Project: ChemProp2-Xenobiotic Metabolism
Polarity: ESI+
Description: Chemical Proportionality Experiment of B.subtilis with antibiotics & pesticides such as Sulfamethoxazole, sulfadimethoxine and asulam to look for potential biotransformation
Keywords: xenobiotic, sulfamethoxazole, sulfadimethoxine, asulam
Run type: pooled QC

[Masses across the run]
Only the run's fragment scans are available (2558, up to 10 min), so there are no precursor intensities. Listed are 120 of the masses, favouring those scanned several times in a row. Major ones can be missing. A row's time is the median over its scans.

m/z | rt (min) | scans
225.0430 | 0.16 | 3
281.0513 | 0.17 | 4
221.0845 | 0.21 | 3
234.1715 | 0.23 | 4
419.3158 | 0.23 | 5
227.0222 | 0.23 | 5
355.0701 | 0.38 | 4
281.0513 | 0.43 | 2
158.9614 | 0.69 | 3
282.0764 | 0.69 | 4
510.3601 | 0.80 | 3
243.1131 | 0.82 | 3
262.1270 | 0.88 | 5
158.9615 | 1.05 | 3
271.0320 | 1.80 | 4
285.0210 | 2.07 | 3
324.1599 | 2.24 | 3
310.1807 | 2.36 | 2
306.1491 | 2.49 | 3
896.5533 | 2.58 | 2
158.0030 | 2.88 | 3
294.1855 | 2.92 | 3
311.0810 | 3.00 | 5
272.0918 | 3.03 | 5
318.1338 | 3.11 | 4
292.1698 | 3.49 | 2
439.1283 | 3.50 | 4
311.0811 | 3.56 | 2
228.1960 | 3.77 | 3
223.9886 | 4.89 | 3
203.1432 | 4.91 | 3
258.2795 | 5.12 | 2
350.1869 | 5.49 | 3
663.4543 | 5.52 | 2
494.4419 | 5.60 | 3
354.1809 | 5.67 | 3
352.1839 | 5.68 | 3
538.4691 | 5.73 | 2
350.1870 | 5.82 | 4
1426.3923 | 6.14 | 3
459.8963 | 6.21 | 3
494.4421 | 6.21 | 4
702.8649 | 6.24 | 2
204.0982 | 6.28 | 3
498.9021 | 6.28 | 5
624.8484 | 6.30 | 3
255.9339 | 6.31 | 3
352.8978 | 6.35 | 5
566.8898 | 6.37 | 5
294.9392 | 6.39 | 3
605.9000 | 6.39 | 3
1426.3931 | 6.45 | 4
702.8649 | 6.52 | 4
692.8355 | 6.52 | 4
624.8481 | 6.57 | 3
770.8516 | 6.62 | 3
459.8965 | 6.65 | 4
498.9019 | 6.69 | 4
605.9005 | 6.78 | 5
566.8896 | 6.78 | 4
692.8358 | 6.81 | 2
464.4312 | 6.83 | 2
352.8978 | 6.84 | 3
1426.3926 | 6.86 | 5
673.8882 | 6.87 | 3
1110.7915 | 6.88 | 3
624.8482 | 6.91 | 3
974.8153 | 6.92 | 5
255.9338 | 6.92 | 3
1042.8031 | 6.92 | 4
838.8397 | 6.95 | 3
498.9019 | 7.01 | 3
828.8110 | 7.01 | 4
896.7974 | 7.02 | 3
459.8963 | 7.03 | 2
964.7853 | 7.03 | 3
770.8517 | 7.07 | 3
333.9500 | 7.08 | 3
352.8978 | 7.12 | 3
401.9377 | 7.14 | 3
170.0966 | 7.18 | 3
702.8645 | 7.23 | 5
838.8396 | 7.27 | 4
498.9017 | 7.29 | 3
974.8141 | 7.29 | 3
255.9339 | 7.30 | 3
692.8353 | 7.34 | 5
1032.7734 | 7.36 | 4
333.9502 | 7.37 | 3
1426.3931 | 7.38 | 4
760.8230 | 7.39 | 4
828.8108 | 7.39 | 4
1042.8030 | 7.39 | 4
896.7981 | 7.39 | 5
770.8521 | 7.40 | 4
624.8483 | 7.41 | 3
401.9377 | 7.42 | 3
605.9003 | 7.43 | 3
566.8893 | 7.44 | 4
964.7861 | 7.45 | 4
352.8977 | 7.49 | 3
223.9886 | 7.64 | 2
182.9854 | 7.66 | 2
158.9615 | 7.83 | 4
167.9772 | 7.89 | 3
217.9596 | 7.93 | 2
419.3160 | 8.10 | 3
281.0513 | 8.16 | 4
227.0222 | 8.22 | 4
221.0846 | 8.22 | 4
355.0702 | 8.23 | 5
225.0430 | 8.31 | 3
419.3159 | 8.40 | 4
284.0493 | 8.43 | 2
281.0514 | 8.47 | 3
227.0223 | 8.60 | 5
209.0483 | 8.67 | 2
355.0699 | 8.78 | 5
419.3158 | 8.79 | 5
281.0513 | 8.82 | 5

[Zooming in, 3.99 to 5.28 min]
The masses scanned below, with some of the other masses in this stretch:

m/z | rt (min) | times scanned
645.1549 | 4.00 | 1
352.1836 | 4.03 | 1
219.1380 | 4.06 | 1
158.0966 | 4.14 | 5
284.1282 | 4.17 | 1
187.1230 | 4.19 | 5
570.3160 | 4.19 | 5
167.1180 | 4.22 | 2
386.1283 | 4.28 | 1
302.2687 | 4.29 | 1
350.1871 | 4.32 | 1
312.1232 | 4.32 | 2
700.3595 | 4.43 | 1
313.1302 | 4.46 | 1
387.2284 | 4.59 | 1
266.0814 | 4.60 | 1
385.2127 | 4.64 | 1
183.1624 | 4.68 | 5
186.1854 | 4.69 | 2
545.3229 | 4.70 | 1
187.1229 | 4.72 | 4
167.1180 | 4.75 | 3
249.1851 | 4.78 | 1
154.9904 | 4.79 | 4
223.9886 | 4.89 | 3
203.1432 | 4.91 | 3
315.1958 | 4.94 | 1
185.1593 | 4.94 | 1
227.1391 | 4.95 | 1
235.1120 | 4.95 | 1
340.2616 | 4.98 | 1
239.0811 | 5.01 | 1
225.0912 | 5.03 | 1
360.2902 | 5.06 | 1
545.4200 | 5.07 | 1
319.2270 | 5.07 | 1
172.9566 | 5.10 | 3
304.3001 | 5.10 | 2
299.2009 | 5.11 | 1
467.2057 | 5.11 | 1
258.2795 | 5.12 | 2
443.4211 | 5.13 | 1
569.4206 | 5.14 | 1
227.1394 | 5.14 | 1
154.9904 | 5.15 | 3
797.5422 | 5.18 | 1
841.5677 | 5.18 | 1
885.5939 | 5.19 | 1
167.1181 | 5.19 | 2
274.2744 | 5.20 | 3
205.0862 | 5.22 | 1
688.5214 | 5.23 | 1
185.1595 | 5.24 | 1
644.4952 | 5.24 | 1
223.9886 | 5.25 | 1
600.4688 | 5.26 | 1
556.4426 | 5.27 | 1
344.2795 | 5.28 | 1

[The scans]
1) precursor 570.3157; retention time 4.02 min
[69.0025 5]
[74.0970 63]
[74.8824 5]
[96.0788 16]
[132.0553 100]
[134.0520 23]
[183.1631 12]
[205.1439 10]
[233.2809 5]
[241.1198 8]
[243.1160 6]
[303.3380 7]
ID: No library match. Tentative formulas, best first: C27H50NNaO8P+ 0.10. Low-mass fragments fit 74.0970 C4H12N+.

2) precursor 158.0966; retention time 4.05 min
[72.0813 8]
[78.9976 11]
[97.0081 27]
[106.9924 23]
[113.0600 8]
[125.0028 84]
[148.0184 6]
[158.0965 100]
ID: Best ion formula, uncertain: C11H12N+. May be an in-source fragment. Some main peaks are unassigned, so the spectrum may be mixed.

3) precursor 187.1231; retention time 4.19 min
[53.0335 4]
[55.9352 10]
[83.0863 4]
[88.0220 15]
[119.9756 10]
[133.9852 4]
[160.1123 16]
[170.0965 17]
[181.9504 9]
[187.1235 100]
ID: Best ion formula, uncertain: C12H15N2+.

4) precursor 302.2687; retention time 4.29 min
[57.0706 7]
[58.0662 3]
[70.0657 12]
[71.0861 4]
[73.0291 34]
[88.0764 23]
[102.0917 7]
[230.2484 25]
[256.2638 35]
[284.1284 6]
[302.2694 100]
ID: C17H36NO3+; most likely C17H35NO3 as [M+H]+. No structure assigned. Confidence 0.76.
Fragment ions: m/z 302.2694 C17H36NO3+ (precursor); m/z 256.2638 C16H34NO+; m/z 230.2484 C14H32NO+; m/z 102.0917 C5H12NO+; m/z 88.0764 C4H10NO+; m/z 73.0291 C3H5O2+; m/z 71.0861 C5H11+; m/z 70.0657 C4H8N+; m/z 58.0662 C3H8N+; m/z 57.0706 C4H9+

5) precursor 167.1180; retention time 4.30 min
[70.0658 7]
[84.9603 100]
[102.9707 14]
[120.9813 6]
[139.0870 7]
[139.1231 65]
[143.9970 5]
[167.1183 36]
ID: Best ion formula, uncertain: C9H15N2O+. Some main peaks are unassigned, so the spectrum may be mixed.

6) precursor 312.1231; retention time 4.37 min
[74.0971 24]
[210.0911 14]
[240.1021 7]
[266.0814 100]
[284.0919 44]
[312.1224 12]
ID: C18H18NO4+; most likely C18H17NO4 as [M+H]+. No structure assigned. This scan alone may not settle the call. Confidence 0.85.
Fragment ions: m/z 312.1224 C18H18NO4+ (precursor); m/z 284.0919 C16H14NO4+; m/z 266.0814 C16H12NO3+; m/z 240.1021 C15H14NO2+; m/z 210.0911 C14H12NO+

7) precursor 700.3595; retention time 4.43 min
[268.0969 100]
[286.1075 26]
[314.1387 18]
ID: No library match. Tentative formulas, best first: C40H50N3O8+ 0.11.

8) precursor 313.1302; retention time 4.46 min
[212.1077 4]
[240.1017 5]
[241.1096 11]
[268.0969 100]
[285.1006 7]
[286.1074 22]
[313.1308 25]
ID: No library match. Tentative formulas, best first: C16H17N4O3+ 0.36.

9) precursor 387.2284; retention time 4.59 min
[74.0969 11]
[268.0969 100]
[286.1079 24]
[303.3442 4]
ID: Best ion formula, uncertain: C22H31N2O4+. Some main peaks are unassigned, so the spectrum may be mixed.

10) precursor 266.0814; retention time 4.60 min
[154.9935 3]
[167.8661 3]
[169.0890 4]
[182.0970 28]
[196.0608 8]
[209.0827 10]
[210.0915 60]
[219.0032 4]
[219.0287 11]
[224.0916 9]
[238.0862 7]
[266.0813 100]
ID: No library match. Tentative formulas, best first: C16H12NO3+ 0.93. Top candidate: [M+H]+ of C16H11NO3. Under C16H12NO3+: peaks explained: 238.0862 C15H12NO2+, 210.0915 C14H12NO+, 182.0970 C13H12N+. Precursor loses CO to 238.0862.

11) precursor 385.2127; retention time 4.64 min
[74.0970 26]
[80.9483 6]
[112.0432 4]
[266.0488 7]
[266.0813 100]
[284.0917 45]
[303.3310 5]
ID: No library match. Tentative formulas, best first: C22H29N2O4+ 0.21. Low-mass fragments fit 74.0970 C4H12N+.

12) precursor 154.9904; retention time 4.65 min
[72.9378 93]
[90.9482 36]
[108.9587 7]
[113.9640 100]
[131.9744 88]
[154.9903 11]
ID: Likely inorganic or metal-containing ion. Confidence 0.80.

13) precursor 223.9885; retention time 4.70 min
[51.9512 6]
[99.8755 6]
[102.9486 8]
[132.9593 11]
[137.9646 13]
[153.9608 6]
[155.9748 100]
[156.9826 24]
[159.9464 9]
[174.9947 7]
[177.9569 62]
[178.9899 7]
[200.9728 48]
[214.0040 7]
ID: Likely inorganic or metal-containing ion. Confidence 0.80.

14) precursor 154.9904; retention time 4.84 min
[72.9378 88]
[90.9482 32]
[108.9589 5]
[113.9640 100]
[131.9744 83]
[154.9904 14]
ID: Likely inorganic or metal-containing ion. Confidence 0.80.

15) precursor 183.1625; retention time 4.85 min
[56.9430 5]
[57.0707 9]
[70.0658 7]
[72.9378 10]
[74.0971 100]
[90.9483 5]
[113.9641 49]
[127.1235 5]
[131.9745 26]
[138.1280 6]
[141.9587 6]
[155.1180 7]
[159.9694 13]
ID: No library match. No formula scored well. Low-mass fragments fit 138.1280 C9H16N+, 127.1235 C7H15N2+.

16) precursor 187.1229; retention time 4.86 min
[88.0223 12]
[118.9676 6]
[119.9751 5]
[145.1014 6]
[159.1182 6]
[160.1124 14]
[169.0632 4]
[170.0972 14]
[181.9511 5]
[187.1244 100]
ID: Ion formula C12H15N2+; adduct and structure open. This scan alone may not settle the call.

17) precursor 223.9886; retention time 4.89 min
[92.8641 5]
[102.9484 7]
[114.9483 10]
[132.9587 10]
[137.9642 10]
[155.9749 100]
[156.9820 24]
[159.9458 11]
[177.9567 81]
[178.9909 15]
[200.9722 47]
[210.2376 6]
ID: Likely inorganic or metal-containing ion. Confidence 0.80.

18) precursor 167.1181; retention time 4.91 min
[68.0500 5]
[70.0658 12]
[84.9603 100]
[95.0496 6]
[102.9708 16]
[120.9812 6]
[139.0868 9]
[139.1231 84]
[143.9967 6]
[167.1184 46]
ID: Best ion formula, uncertain: C9H15N2O+.

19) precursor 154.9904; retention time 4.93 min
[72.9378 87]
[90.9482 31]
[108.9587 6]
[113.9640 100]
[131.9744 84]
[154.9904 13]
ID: Likely inorganic or metal-containing ion. Confidence 0.80.

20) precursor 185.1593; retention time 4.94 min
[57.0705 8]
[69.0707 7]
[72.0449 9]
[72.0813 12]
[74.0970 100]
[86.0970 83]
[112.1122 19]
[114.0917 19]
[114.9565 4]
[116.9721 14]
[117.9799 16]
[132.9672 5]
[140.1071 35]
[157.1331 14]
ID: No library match. No formula scored well.

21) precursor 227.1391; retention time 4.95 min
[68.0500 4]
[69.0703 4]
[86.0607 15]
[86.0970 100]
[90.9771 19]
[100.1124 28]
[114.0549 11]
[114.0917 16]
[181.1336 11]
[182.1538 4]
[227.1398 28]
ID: C11H19N2O3+; most likely C11H18N2O3 as [M+H]+. No structure assigned. Confidence 0.81. Likely class: Carboxylic acids and derivatives.
Fragment ions: m/z 227.1398 C11H19N2O3+ (precursor); m/z 181.1336 C10H17N2O+; m/z 114.0917 C6H12NO+; m/z 114.0549 C5H8NO2+; m/z 100.1124 C6H14N+; m/z 86.0970 C5H12N+; m/z 86.0607 C4H8NO+; m/z 69.0703 C5H9+; m/z 68.0500 C4H6N+
Possible structures for C11H18N2O3 [M+H]+ (probability): cyclo(L-Leu-L-4-Hyp), CC(C)CC1NC(=O)C2CC(O)CN2C1=O 15%; CC(C)CC1NC(=O)C2C(O)CCN2C1=O 11%; CCC(C)C1NC(=O)C2CC(O)CN2C1=O 6%; CCC(C)C1NC(=O)C2C(O)CCN2C1=O 4%; CC(C)CC1N=C(O)C2CCC(O)N2C1=O 3%; other 61%

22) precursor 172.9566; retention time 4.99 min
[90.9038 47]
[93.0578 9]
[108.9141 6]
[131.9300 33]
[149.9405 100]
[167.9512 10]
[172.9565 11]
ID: Likely inorganic or metal-containing ion. Confidence 0.80.

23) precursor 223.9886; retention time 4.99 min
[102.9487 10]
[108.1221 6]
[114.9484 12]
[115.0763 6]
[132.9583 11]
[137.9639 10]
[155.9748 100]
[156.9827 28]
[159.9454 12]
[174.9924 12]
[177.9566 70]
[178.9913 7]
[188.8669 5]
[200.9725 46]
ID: Likely inorganic or metal-containing ion. Confidence 0.80.

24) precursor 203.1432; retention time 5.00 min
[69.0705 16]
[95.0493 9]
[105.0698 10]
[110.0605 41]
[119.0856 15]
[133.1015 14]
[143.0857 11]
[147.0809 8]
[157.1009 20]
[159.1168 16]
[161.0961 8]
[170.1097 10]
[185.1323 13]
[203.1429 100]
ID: Ion formula C14H19O+; adduct and structure open. Confidence 1.00.
Fragment ions: m/z 203.1429 C14H19O+ (precursor); m/z 185.1323 C14H17+; m/z 170.1097 C13H14+•; m/z 161.0961 C11H13O+; m/z 159.1168 C12H15+; m/z 157.1009 C12H13+; m/z 147.0809 C10H11O+; m/z 143.0857 C11H11+; m/z 133.1015 C10H13+; m/z 119.0856 C9H11+; m/z 105.0698 C8H9+; m/z 95.0493 C6H7O+; m/z 69.0705 C5H9+

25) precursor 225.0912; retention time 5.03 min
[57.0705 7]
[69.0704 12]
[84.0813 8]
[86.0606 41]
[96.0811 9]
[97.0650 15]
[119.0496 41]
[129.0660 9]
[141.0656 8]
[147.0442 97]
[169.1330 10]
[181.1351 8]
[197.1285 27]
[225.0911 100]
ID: Likely 4-Hydroxychalcone, O=C(C=Cc1ccc(O)cc1)c1ccccc1 or a close isomer (C15H12O2, [M+H]+). Confidence 0.76.
Fragment ions: m/z 225.0911 C15H13O2+ (precursor); m/z 147.0442 C9H7O2+; m/z 119.0496 C8H7O+
Possible structures for C15H12O2 [M+H]+ (probability): 4-Hydroxychalcone, O=C(C=Cc1ccc(O)cc1)c1ccccc1 24%; other 76%

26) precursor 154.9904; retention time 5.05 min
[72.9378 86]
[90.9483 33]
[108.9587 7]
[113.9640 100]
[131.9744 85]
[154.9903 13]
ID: Likely inorganic or metal-containing ion. Confidence 0.80.

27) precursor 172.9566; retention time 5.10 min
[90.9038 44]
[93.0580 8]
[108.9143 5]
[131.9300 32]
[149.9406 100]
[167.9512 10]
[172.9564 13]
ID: Likely inorganic or metal-containing ion. Confidence 0.80.

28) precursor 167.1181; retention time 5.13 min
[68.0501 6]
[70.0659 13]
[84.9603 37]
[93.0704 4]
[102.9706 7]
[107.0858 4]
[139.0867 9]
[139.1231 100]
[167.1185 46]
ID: Best ion formula, uncertain: C9H15N2O+. Confidence 0.77.
Fragment ions: m/z 167.1185 C9H15N2O+ (precursor); m/z 139.1231 C8H15N2+; m/z 139.0867 C7H11N2O+; m/z 107.0858 C8H11+; m/z 93.0704 C7H9+; m/z 70.0659 C4H8N+; m/z 68.0501 C4H6N+

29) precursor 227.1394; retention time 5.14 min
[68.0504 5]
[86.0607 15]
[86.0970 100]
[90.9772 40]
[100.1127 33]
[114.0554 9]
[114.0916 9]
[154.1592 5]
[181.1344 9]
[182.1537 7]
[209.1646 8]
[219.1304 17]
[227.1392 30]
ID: C11H19N2O3+; most likely C11H18N2O3 as [M+H]+. No structure assigned. Confidence 0.92. Likely class: Carboxylic acids and derivatives. This scan alone may not settle the call.
Fragment ions: m/z 227.1392 C11H19N2O3+ (precursor); m/z 181.1344 C10H17N2O+; m/z 114.0916 C6H12NO+; m/z 114.0554 C5H8NO2+; m/z 100.1127 C6H14N+; m/z 86.0970 C5H12N+; m/z 86.0607 C4H8NO+; m/z 68.0504 C4H6N+
Possible structures for C11H18N2O3 [M+H]+ (probability): CC(C)CC1NC(=O)C2C(O)CCN2C1=O 21%; cyclo(L-Leu-L-4-Hyp), CC(C)CC1NC(=O)C2CC(O)CN2C1=O 13%; CC(C)CC1N=C(O)C2CCC(O)N2C1=O 4%; other 62%

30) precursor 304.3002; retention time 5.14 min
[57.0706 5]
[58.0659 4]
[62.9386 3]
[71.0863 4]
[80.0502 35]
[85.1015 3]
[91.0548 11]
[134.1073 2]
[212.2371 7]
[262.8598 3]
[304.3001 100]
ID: Tentatively Benzododecinium, CCCCCCCCCCCC[N+](C)(C)Cc1ccccc1 or a related isomer (C21H38N, [M]+). Confidence 0.69.
Fragment ions: m/z 304.3001 C21H38N+ (precursor); m/z 212.2371 C14H30N+; m/z 91.0548 C7H7+; m/z 85.1015 C6H13+; m/z 80.0502 C5H6N+; m/z 71.0863 C5H11+; m/z 58.0659 C3H8N+; m/z 57.0706 C4H9+

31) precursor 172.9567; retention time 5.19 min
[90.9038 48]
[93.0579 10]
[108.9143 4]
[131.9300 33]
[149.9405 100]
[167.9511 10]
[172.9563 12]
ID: Likely inorganic or metal-containing ion. Confidence 0.80.

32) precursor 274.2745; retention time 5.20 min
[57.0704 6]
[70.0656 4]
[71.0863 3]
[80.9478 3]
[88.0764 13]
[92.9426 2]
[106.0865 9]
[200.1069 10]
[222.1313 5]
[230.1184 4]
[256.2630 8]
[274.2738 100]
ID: Tentatively Lauryldiethanolamine, CCCCCCCCCCCCN(CCO)CCO or a related isomer (C16H35NO2, [M+H]+). Confidence 0.61.
Fragment ions: m/z 274.2738 C16H36NO2+ (precursor); m/z 106.0865 C4H12NO2+; m/z 88.0764 C4H10NO+; m/z 71.0863 C5H11+; m/z 70.0656 C4H8N+; m/z 57.0704 C4H9+

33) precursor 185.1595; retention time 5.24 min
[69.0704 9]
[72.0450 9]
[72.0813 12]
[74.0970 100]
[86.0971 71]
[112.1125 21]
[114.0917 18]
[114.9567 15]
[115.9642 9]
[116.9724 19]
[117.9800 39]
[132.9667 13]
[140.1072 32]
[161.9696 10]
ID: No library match. No formula scored well.

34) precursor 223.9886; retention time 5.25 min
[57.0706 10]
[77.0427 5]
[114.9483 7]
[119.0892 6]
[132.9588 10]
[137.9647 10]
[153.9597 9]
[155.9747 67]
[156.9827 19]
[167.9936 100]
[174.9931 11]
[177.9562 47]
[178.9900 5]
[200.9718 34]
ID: Likely inorganic or metal-containing ion. Confidence 0.80.

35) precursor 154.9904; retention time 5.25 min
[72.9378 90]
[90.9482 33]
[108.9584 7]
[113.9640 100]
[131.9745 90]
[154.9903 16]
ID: Likely inorganic or metal-containing ion. Confidence 0.80.

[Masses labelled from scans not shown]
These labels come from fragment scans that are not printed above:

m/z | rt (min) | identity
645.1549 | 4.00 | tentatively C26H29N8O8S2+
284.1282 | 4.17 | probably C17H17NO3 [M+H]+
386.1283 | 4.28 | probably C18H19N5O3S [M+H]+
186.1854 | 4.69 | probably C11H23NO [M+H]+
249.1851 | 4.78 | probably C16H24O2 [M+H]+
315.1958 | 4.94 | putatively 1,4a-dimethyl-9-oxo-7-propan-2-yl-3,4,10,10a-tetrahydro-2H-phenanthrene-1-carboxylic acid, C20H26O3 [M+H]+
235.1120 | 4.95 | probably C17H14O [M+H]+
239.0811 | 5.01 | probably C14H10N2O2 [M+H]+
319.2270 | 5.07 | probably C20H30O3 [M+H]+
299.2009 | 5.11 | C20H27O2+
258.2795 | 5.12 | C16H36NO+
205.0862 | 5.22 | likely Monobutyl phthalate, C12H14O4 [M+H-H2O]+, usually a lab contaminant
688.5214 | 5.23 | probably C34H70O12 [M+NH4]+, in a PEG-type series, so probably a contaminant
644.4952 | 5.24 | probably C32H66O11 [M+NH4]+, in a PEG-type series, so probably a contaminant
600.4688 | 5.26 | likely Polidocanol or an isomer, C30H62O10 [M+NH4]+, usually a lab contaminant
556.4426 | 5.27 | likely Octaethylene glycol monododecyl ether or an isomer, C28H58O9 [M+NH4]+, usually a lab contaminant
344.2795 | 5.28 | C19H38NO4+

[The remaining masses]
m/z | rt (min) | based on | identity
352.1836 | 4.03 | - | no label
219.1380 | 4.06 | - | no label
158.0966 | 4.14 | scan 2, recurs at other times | tentatively C11H12N+ (the spectrum may be mixed) (perhaps background, or a peak's tail)
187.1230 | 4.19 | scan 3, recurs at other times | tentatively C12H15N2+ (perhaps background, or a peak's tail)
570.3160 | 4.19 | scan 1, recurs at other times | no label (perhaps background, or a peak's tail)
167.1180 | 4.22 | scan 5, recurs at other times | tentatively C9H15N2O+ (the spectrum may be mixed) (perhaps background, or a peak's tail)
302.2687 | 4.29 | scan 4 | probably C17H35NO3 [M+H]+
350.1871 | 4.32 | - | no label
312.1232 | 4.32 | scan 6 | probably C18H17NO4 [M+H]+
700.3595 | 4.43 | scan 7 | no label
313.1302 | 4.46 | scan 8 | no label
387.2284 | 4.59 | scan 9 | tentatively C22H31N2O4+ (the spectrum may be mixed)
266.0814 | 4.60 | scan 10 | no label
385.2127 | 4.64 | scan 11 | no label
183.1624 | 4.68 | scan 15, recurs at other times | no label (perhaps background, or a peak's tail)
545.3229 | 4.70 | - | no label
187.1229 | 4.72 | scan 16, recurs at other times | probably C12H15N2+ (perhaps background, or a peak's tail)
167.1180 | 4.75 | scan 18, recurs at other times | tentatively C9H15N2O+ (perhaps background, or a peak's tail)
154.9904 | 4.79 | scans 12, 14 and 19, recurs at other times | probably an inorganic or metal-containing ion (perhaps background, or a peak's tail)
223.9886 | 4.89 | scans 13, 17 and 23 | probably an inorganic or metal-containing ion
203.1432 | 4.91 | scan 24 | C14H19O+
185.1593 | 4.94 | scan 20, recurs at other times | no label (perhaps background, or a peak's tail)
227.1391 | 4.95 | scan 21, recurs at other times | probably C11H18N2O3 [M+H]+ (perhaps background, or a peak's tail)
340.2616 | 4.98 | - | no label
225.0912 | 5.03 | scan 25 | likely 4-Hydroxychalcone or an isomer, C15H12O2 [M+H]+
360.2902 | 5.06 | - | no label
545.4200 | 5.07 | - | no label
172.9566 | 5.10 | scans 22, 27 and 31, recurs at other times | probably an inorganic or metal-containing ion (perhaps background, or a peak's tail)
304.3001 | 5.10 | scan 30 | tentatively Benzododecinium or an isomer, C21H38N [M]+, usually a lab contaminant
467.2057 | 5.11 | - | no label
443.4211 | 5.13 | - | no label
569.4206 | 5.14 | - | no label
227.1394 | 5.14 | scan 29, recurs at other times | probably C11H18N2O3 [M+H]+ (perhaps background, or a peak's tail)
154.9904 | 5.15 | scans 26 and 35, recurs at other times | probably an inorganic or metal-containing ion (perhaps background, or a peak's tail)
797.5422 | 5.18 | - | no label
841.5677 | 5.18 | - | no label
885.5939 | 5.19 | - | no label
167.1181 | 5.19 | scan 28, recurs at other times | tentatively C9H15N2O+ (perhaps background, or a peak's tail)
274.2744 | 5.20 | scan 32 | tentatively Lauryldiethanolamine or an isomer, C16H35NO2 [M+H]+, usually a lab contaminant
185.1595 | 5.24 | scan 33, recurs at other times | no label (perhaps background, or a peak's tail)
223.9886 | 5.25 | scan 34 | probably an inorganic or metal-containing ion